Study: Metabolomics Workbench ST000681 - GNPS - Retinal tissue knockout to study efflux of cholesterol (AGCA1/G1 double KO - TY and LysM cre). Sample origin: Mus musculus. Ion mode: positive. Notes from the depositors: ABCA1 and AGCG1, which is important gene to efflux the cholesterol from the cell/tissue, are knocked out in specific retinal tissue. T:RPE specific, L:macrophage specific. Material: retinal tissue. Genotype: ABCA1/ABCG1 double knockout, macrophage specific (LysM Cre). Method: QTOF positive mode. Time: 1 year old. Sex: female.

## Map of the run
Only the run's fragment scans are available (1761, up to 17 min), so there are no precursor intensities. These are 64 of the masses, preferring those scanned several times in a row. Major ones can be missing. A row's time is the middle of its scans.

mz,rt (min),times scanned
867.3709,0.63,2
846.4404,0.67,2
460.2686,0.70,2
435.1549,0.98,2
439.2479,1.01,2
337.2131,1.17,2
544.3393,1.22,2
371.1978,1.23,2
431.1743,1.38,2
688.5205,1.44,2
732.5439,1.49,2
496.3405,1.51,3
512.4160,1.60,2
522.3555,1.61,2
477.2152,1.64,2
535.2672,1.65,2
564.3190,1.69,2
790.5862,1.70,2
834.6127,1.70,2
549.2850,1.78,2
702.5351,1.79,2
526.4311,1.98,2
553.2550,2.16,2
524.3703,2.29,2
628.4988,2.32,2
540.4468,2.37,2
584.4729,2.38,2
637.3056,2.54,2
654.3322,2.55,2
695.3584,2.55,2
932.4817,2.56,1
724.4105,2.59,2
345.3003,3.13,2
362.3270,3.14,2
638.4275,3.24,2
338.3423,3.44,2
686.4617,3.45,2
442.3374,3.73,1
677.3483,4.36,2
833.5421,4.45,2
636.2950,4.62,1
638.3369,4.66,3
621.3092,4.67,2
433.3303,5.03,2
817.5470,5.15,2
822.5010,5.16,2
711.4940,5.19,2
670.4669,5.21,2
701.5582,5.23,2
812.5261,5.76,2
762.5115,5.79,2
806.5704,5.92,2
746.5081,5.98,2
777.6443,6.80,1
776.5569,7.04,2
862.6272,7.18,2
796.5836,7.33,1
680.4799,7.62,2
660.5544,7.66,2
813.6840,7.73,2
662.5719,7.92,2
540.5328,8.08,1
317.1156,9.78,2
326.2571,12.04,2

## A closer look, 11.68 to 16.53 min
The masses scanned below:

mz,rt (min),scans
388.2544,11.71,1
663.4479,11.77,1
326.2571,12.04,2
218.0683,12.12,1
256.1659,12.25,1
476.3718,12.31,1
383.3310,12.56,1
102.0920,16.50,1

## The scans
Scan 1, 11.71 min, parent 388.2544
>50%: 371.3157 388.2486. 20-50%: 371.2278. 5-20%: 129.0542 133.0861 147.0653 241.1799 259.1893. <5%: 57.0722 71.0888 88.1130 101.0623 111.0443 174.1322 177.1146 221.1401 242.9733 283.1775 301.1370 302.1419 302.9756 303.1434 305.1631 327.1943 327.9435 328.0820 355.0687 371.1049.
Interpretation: Precursor loses NH3 to 371.2278. Small ions: 88.1130 C5H14N+. No formula scored well. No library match.

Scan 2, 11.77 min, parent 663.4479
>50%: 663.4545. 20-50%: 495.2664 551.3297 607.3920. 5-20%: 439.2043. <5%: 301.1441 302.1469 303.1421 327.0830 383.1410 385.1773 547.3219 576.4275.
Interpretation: Tris(2,4-di-tert-butylphenyl)phosphate, C42H63O4P, [M+H]+, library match (level 2). SMILES C(C)(C)(C)c1ccc(OP(=O)(Oc2ccc(C(C)(C)C)cc2C(C)(C)C)Oc2ccc(C(C)(C)C)cc2C(C)(C)C)c(C(C)(C)C)c1.
Assigned peaks: 663.4545 C42H64O4P+ (precursor); 607.3920 C38H56O4P+ (loss of C4H8); 551.3297 C34H48O4P+; 495.2664 C30H40O4P+; 439.2043 C26H32O4P+; 383.1410 C22H24O4P+

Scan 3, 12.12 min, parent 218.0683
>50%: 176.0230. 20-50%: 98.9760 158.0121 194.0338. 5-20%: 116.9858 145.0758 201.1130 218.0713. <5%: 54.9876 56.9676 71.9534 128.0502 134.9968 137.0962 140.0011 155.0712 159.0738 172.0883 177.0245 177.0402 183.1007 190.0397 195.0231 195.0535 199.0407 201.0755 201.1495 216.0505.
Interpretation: Reads as calcium adduct ion (CaC5H14N4O3+).

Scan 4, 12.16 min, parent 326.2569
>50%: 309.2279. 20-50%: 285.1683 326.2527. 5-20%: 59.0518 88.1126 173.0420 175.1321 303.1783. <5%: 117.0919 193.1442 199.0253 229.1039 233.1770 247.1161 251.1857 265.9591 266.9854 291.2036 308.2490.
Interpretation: Small ions: 88.1126 C5H14N+. No formula scored well. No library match.

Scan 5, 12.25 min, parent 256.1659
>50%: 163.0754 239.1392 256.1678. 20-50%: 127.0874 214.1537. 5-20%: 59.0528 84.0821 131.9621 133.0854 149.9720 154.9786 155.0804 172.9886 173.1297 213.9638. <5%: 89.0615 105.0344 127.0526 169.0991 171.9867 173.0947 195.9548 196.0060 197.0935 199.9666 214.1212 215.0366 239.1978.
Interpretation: Tentative composition C12H22N3O3+.
Assigned peaks: 256.1678 C12H22N3O3+ (precursor); 239.1392 C12H19N2O3+ (loss of NH3); 197.0935 C9H13N2O3+ (loss of C3H9N); 173.1297 C8H17N2O2+ (loss of C4H5NO); 163.0754 C10H11O2+; 127.0874 C6H11N2O+

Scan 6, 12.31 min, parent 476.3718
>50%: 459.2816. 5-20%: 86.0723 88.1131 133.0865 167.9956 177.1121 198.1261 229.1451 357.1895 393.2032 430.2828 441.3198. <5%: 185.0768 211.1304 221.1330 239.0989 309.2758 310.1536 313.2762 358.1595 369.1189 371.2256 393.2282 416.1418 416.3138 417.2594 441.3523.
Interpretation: Small ions: 133.0865 C6H13O3+, 88.1131 C5H14N+. No formula scored well. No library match.

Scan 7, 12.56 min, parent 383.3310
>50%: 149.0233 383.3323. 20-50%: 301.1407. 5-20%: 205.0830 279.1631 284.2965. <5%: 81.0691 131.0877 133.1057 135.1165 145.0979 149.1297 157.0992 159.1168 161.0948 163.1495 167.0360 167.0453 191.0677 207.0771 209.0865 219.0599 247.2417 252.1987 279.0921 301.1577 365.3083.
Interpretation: Tentative composition C27H43O+. This spectrum alone may not be enough to confirm it. Some main peaks are unassigned, so the spectrum may be mixed.

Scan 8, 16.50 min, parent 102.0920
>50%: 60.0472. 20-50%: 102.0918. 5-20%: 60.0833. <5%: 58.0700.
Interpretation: Tentative composition C5H12NO+. Some main peaks are unassigned, so the spectrum may be mixed.

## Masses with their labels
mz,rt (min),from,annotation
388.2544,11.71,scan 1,unknown
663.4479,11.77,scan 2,"putatively Tris(2,4-di-tert-butylphenyl)phosphate, C42H63O4P [M+H]+, usually a lab contaminant"
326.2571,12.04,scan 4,unknown
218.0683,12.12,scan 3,probably a calcium adduct ion
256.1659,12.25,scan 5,tentatively C12H22N3O3+
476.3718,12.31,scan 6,unknown
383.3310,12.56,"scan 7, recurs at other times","tentatively C27H43O+ (the spectrum may be mixed) (perhaps background, or a peak's tail)"
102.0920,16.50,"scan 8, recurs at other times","tentatively C5H12NO+ (the spectrum may be mixed) (perhaps background, or a peak's tail)"